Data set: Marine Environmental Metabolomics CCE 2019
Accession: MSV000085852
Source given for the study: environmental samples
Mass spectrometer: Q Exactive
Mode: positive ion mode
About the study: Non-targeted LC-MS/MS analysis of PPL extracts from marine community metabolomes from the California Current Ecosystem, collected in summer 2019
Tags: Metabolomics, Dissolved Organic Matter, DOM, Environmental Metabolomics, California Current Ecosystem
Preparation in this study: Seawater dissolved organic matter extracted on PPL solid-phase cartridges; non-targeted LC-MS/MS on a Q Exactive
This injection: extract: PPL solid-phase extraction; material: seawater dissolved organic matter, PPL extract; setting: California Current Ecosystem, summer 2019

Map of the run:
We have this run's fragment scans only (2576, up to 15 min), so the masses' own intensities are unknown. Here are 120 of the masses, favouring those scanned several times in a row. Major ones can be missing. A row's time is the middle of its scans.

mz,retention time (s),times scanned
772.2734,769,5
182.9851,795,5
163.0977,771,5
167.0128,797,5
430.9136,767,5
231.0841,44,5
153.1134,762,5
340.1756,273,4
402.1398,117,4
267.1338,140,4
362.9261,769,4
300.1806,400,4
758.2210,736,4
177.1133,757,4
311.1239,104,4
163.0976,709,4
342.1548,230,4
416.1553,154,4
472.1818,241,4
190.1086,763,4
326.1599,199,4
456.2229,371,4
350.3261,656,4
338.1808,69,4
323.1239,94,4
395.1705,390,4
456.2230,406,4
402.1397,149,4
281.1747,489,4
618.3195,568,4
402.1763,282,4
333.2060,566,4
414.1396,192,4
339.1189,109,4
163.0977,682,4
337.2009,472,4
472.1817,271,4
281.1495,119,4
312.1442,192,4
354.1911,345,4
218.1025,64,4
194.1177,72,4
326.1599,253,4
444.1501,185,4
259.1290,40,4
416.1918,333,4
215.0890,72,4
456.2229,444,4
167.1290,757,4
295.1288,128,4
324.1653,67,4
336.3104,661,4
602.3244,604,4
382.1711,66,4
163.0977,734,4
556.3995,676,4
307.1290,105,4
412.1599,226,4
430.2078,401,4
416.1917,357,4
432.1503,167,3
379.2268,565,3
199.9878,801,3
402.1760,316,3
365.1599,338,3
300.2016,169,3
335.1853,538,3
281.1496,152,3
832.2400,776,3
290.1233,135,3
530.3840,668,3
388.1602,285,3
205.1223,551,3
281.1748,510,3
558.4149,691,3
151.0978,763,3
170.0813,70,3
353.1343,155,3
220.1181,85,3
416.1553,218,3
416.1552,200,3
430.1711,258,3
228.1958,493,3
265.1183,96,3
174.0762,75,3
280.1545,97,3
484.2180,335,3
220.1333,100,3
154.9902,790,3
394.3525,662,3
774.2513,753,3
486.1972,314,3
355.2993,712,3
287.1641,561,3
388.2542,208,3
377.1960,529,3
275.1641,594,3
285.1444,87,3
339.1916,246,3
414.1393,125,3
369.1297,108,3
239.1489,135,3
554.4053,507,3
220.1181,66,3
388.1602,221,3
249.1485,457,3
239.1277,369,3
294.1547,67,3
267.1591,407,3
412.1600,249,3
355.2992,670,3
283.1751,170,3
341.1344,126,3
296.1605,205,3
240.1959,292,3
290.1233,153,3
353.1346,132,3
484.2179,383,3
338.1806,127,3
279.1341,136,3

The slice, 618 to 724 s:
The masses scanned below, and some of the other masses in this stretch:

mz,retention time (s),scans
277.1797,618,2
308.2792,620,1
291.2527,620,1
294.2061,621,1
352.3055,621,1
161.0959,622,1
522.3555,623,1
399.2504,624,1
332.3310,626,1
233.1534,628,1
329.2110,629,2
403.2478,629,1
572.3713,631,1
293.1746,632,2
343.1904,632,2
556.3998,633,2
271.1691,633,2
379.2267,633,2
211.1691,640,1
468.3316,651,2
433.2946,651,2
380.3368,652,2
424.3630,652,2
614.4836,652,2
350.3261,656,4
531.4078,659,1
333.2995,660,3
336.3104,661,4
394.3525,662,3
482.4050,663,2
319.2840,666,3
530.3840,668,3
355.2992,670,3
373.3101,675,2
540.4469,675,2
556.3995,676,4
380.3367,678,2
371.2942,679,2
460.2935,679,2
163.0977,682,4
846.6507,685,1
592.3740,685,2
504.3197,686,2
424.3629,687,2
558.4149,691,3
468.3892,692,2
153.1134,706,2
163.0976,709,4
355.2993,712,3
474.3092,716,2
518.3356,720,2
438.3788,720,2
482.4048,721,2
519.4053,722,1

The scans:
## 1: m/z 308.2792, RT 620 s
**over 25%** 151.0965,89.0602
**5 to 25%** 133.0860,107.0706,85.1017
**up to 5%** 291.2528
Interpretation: Tentatively 2-[2-(2-decoxyethoxy)ethoxy]ethanol, CCCCCCCCCCOCCOCCOCCO or a related isomer (C16H34O4, [M+NH4]+). (p = 0.56). Likely class: Organooxygen compounds.
Peak formulas, by exact mass:
151.0965: C6H15O4+
107.0706: C4H11O3+
85.1017: C6H13+

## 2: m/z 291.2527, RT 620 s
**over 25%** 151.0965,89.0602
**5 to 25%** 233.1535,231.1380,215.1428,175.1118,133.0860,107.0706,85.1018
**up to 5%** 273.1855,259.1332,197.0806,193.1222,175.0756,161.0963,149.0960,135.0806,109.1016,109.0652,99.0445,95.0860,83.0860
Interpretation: Elutes with scan 1, and the two masses fit one molecule, C16H34O4, as [M+NH4]+ there and [M+H]+ here. The ion is then C16H35O4+.
Peak formulas, by exact mass:
151.0965: C6H15O4+
107.0706: C4H11O3+
85.1018: C6H13+

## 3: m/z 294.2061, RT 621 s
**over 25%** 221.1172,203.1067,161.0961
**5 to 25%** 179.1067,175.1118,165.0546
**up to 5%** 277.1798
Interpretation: The ion is C17H28NO3+. (p = 1.00). Likely class: Benzene and substituted derivatives.
Peak formulas, by exact mass:
221.1172: C13H17O3+ loss of C4H11N
179.1067: C11H15O2+
175.1118: C12H15O+
165.0546: C9H9O3+
161.0961: C11H13O+

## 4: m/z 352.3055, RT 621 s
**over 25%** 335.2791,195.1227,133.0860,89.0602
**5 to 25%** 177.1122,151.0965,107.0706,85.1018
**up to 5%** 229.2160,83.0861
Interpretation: Ion C18H42NO5+, likely [M+NH4]+ of C18H38O5; structure open. (p = 0.99). Likely class: Organooxygen compounds.
Peak formulas, by exact mass:
335.2791: C18H39O5+ loss of NH3
195.1227: C8H19O5+
151.0965: C6H15O4+
107.0706: C4H11O3+
85.1018: C6H13+
Candidates for C18H38O5 [M+NH4]+, with the chance of each:
0.37 2-[2-[2-(2-decoxyethoxy)ethoxy]ethoxy]ethanol, CCCCCCCCCCOCCOCCOCCOCCO
0.05 2-[2-[2-[2-(8-methylnonoxy)ethoxy]ethoxy]ethoxy]ethanol, CC(C)CCCCCCCOCCOCCOCCOCCO
0.58 not listed

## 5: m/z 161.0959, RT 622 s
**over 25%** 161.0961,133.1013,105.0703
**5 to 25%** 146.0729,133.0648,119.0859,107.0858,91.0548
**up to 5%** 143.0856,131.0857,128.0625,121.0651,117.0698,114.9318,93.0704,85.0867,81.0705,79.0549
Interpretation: The ion is C11H13O+. (p = 1.00).
Peak formulas, by exact mass:
161.0961: precursor
146.0729: C10H10O+•
143.0856: C11H11+ loss of H2O
133.0648: C9H9O+ loss of C2H4
131.0857: C10H11+ loss of CH2O
121.0651: C8H9O+ loss of C3H4
119.0859: C9H11+ loss of C2H2O
117.0698: C9H9+ loss of C2H4O
107.0858: C8H11+ loss of C3H2O
105.0703: C8H9+ loss of C3H4O
93.0704: C7H9+ loss of C4H4O
91.0548: C7H7+ loss of C4H6O
81.0705: C6H9+ loss of C5H4O
79.0549: C6H7+ loss of C5H6O

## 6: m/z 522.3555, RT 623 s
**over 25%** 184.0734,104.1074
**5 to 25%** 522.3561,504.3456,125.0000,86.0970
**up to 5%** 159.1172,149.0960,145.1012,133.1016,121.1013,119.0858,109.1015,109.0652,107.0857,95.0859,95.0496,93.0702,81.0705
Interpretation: [M+H]+ of LPC 18:1, C26H52NO7P (rule-based lipid annotation).
Peak formulas, by exact mass:
522.3561: precursor
504.3456: C26H51NO6P+ loss of H2O
184.0734: C5H15NO4P+
125.0000: C2H6O4P+
104.1074: C5H14NO+
86.0970: C5H12N+

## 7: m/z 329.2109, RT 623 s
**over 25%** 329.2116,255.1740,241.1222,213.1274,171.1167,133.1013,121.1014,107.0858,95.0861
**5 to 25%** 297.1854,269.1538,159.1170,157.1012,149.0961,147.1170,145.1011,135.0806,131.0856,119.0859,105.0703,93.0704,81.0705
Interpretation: The ion is C21H29O3+. (p = 1.00).
Peak formulas, by exact mass:
329.2116: precursor
297.1854: C20H25O2+ loss of CH4O
269.1538: C18H21O2+ loss of C3H8O
241.1222: C16H17O2+ loss of C5H12O
213.1274: C15H17O+
171.1167: C13H15+
159.1170: C12H15+
157.1012: C12H13+
149.0961: C10H13O+
147.1170: C11H15+
135.0806: C9H11O+
131.0856: C10H11+
121.1014: C9H13+
119.0859: C9H11+
107.0858: C8H11+
105.0703: C8H9+
95.0861: C7H11+
93.0704: C7H9+
81.0705: C6H9+

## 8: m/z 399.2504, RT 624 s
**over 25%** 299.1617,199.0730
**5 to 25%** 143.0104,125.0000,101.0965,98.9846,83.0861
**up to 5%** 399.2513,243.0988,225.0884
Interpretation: [M+H]+ of Tri(butoxyethyl)phosphate (C18H39O7P); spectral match. C(CCC)OCCOP(=O)(OCCOCCCC)OCCOCCCC. Compound class: Organic acids and derivatives / Organic phosphoric acids and derivatives.
Peak formulas, by exact mass:
399.2513: precursor
225.0884: C8H18O5P+
199.0730: C6H16O5P+
143.0104: C2H8O5P+
125.0000: C2H6O4P+
101.0965: C6H13O+
98.9846: H4O4P+
83.0861: C6H11+

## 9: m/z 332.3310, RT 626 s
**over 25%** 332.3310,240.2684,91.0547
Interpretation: Benzyl-dimethyl-tetradecylammonium, CCCCCCCCCCCCCC[N+](C)(C)Cc1ccccc1 or a close isomer (C23H42N, [M]+). (p = 0.95). Likely class: Benzene and substituted derivatives.
Peak formulas, by exact mass:
332.3310: precursor
240.2684: C16H34N+ loss of C7H8
91.0547: C7H7+

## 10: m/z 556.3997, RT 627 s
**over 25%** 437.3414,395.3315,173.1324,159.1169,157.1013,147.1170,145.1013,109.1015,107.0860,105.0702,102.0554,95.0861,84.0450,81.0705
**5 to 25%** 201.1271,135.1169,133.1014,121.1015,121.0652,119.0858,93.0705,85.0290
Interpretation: The ion is C34H54NO5+. (p = 0.99).
Peak formulas, by exact mass:
437.3414: C30H45O2+
395.3315: C28H43O+
201.1271: C14H17O+
173.1324: C13H17+
159.1169: C12H15+
157.1013: C12H13+
147.1170: C11H15+
135.1169: C10H15+
121.1015: C9H13+
121.0652: C8H9O+
119.0858: C9H11+
109.1015: C8H13+
107.0860: C8H11+
105.0702: C8H9+
102.0554: C4H8NO2+
95.0861: C7H11+
93.0705: C7H9+
85.0290: C4H5O2+
84.0450: C4H6NO+
81.0705: C6H9+

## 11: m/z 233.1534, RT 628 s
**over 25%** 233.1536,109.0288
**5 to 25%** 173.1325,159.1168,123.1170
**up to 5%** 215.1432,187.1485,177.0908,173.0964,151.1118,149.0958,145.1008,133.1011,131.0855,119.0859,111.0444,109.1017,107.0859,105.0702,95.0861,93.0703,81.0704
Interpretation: The ion is C15H21O2+. (p = 1.00).
Peak formulas, by exact mass:
233.1536: precursor
173.1325: C13H17+ loss of C2H4O2
159.1168: C12H15+ loss of C3H6O2
123.1170: C9H15+
109.0288: C6H5O2+

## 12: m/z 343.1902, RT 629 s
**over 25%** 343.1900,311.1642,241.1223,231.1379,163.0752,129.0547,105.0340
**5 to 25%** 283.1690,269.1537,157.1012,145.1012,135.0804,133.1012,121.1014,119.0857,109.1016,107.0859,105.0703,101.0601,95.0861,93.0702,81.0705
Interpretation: The ion is C21H27O4+. (p = 1.00).
Peak formulas, by exact mass:
343.1900: precursor
311.1642: C20H23O3+ loss of CH4O
269.1537: C18H21O2+ loss of C3H6O2
241.1223: C16H17O2+
231.1379: C15H19O2+
163.0752: C10H11O2+
157.1012: C12H13+
135.0804: C9H11O+
129.0547: C6H9O3+
121.1014: C9H13+
119.0857: C9H11+
109.1016: C8H13+
107.0859: C8H11+
105.0703: C8H9+
105.0340: C7H5O+
101.0601: C5H9O2+
95.0861: C7H11+
93.0702: C7H9+
81.0705: C6H9+

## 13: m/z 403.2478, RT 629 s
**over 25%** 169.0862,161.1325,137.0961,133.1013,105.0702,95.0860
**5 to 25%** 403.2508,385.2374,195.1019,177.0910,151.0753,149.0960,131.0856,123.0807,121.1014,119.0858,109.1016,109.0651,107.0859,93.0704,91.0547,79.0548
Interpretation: The ion is C24H35O5+. (p = 1.00).
Peak formulas, by exact mass:
403.2508: precursor
385.2374: C24H33O4+ loss of H2O
195.1019: C11H15O3+
177.0910: C11H13O2+
169.0862: C9H13O3+
161.1325: C12H17+
151.0753: C9H11O2+
149.0960: C10H13O+
137.0961: C9H13O+
131.0856: C10H11+
123.0807: C8H11O+
121.1014: C9H13+
119.0858: C9H11+
109.1016: C8H13+
109.0651: C7H9O+
107.0859: C8H11+
105.0702: C8H9+
95.0860: C7H11+
93.0704: C7H9+
91.0547: C7H7+
79.0548: C6H7+

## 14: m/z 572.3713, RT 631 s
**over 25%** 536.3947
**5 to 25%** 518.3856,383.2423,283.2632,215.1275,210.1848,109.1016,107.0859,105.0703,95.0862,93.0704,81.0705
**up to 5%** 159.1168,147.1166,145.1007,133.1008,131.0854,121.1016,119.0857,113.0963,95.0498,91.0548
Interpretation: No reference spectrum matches. No formula scored well. Low-mass fragments fit 109.1016 C8H13+, 107.0859 C8H11+, 105.0703 C8H9+, 95.0862 C7H11+, 93.0704 C7H9+, 81.0705 C6H9+.

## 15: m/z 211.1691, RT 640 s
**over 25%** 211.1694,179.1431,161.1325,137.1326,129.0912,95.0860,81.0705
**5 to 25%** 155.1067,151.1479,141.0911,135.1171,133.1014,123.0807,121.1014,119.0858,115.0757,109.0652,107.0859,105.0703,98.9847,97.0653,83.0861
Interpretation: A weak lead: FA 12:2 methyl ester, C13H22O2, [M+H]+. (p = 0.53).
Peak formulas, by exact mass:
211.1694: precursor
179.1431: C12H19O+ loss of CH4O
161.1325: C12H17+
155.1067: C9H15O2+ loss of C4H8
151.1479: C11H19+ loss of C2H4O2
141.0911: C8H13O2+ loss of C5H10
137.1326: C10H17+ loss of C3H6O2
135.1171: C10H15+ loss of C3H8O2
129.0912: C7H13O2+ loss of C6H10
123.0807: C8H11O+ loss of C5H12O
121.1014: C9H13+ loss of C4H10O2
115.0757: C6H11O2+ loss of C7H12
109.0652: C7H9O+
107.0859: C8H11+
105.0703: C8H9+
97.0653: C6H9O+
95.0860: C7H11+
83.0861: C6H11+
81.0705: C6H9+

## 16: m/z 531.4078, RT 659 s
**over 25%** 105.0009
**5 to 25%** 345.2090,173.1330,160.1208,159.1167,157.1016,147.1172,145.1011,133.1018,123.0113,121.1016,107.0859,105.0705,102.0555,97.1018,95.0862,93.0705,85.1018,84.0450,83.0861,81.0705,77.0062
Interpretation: Tentatively Didodecyl 3,3'-sulphinylbispropionate, CCCCCCCCCCCCOC(=O)CC[S+]([O-])CCC(=O)OCCCCCCCCCCCC or a related isomer (C30H58O5S, [M+H]+). (p = 0.60).
Peak formulas, by exact mass:
173.1330: C13H17+
159.1167: C12H15+
157.1016: C12H13+
147.1172: C11H15+
123.0113: C3H7O3S+
121.1016: C9H13+
107.0859: C8H11+
105.0705: C8H9+
105.0009: C3H5O2S+
97.1018: C7H13+
95.0862: C7H11+
93.0705: C7H9+
85.1018: C6H13+
83.0861: C6H11+
81.0705: C6H9+
77.0062: C2H5OS+

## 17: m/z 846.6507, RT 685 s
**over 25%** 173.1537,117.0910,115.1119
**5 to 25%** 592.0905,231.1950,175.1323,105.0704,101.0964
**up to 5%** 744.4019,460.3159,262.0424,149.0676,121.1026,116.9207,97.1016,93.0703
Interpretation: Ion C43H92NO14+, likely [M+NH4]+ of C43H88O14; structure open. (p = 0.82). Likely class: Organooxygen compounds.
Peak formulas, by exact mass:
173.1537: C10H21O2+
117.0910: C6H13O2+
115.1119: C7H15O+
105.0704: C8H9+
101.0964: C6H13O+
97.1016: C7H13+
Candidates for C43H88O14 [M+NH4]+, with the chance of each:
0.17 CCCCOCC(C)OCC(C)OCC(C)OCC(C)OCC(C)OCC(C)OCC(C)OCC(C)OCC(C)OCC(C)OCC(C)OCC(C)OCC(C)O (in silico)
0.09 CCCCOC(C)COC(C)COC(C)COC(C)COC(C)COC(C)COC(C)COC(C)COC(C)COC(C)COC(C)COC(C)COC(C)CO
0.74 not listed

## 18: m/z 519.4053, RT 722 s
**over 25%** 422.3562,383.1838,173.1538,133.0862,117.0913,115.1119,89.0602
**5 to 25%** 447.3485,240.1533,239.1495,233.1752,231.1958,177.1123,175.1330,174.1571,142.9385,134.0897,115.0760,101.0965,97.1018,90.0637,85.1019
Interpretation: Tentative composition C32H55O5+. (p = 0.57).
Peak formulas, by exact mass:
447.3485: C28H47O4+ loss of C4H8O
422.3562: C30H46O+•
233.1752: C12H25O4+
231.1958: C13H27O3+
175.1330: C9H19O3+
173.1538: C10H21O2+
117.0913: C6H13O2+
115.1119: C7H15O+
115.0760: C6H11O2+
101.0965: C6H13O+
97.1018: C7H13+
85.1019: C6H13+

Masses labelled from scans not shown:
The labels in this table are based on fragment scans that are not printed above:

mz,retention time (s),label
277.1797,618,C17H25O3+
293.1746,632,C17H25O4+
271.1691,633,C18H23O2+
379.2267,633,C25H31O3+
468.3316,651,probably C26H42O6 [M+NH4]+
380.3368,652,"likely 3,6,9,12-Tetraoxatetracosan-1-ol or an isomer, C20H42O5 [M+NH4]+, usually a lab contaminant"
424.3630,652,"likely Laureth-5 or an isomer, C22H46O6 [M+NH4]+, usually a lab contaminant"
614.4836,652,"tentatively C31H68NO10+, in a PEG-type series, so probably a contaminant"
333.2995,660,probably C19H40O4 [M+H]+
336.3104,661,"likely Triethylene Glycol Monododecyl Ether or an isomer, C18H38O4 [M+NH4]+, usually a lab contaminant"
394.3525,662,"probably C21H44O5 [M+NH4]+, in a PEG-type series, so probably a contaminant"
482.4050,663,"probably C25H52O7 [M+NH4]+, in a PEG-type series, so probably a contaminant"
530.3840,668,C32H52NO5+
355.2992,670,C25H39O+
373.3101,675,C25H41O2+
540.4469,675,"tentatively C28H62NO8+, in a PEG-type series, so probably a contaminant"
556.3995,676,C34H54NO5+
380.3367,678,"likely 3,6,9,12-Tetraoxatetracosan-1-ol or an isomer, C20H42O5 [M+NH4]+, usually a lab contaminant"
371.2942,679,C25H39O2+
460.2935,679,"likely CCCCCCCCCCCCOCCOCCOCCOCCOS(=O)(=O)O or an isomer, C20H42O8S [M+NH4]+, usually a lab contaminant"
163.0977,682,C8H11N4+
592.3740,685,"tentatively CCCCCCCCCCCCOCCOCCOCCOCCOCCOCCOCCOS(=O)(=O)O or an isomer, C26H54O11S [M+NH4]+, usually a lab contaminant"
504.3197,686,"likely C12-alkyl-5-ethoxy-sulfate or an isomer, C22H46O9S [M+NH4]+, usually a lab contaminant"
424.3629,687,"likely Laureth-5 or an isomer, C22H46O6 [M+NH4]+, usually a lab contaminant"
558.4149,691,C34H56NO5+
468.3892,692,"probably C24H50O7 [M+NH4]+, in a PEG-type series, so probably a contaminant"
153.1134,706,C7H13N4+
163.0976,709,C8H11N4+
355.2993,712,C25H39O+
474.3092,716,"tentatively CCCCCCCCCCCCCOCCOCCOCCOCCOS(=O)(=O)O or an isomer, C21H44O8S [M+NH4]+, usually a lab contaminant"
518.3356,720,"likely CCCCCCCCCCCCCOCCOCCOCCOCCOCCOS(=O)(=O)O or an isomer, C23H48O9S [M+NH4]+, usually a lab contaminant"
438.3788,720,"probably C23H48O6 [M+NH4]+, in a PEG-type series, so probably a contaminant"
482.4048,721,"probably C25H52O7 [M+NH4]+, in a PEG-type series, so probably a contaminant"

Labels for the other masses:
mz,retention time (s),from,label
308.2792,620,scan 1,"tentatively 2-[2-(2-decoxyethoxy)ethoxy]ethanol or an isomer, C16H34O4 [M+NH4]+, usually a lab contaminant"
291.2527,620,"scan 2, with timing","probably [M+H]+ of the molecule that gives 308.2792 (tentatively 2-[2-(2-decoxyethoxy)ethoxy]ethanol or an isomer), usually a lab contaminant"
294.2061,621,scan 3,C17H28NO3+
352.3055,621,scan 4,probably C18H38O5 [M+NH4]+
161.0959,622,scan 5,C11H13O+
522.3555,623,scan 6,"LPC 18:1, C26H52NO7P [M+H]+"
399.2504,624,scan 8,"putatively Tri(butoxyethyl)phosphate, C18H39O7P [M+H]+, usually a lab contaminant"
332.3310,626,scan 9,"Benzyl-dimethyl-tetradecylammonium or an isomer, C23H42N [M]+, usually a lab contaminant"
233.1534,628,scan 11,C15H21O2+
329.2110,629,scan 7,C21H29O3+
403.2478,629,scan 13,C24H35O5+
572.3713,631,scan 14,unknown
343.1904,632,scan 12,C21H27O4+
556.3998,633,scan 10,C34H54NO5+
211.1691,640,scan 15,"tentatively FA 12:2 methyl ester, C13H22O2 [M+H]+"
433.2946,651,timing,probably [M+H-H2O]+ of the molecule that gives 468.3316 (C26H42O6)
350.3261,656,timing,probably [M+NH4]+ of the molecule that gives 333.2995 (C19H40O4)
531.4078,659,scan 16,"tentatively Didodecyl 3,3'-sulphinylbispropionate or an isomer, C30H58O5S [M+H]+, usually a lab contaminant"
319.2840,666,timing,"probably [M+H]+ of the molecule that gives 336.3104 (likely Triethylene Glycol Monododecyl Ether or an isomer), usually a lab contaminant"
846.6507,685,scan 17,probably C43H88O14 [M+NH4]+
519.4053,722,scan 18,tentatively C32H55O5+

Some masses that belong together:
- At 620 s, 2 masses probably come from one molecule, tentatively 2-[2-(2-decoxyethoxy)ethoxy]ethanol or an isomer (C16H34O4), usually a lab contaminant: 308.2792 [M+NH4]+ and 291.2527 [M+H]+.
- At 651 s, 2 masses probably come from one molecule, C26H42O6: 468.3316 [M+NH4]+ and 433.2946 [M+H-H2O]+.
- At 660 s, 2 masses probably come from one molecule, C19H40O4: 333.2995 [M+H]+ and 350.3261 [M+NH4]+.
- At 661 s, 2 masses probably come from one molecule, likely Triethylene Glycol Monododecyl Ether or an isomer (C18H38O4), usually a lab contaminant: 336.3104 [M+NH4]+ and 319.2840 [M+H]+.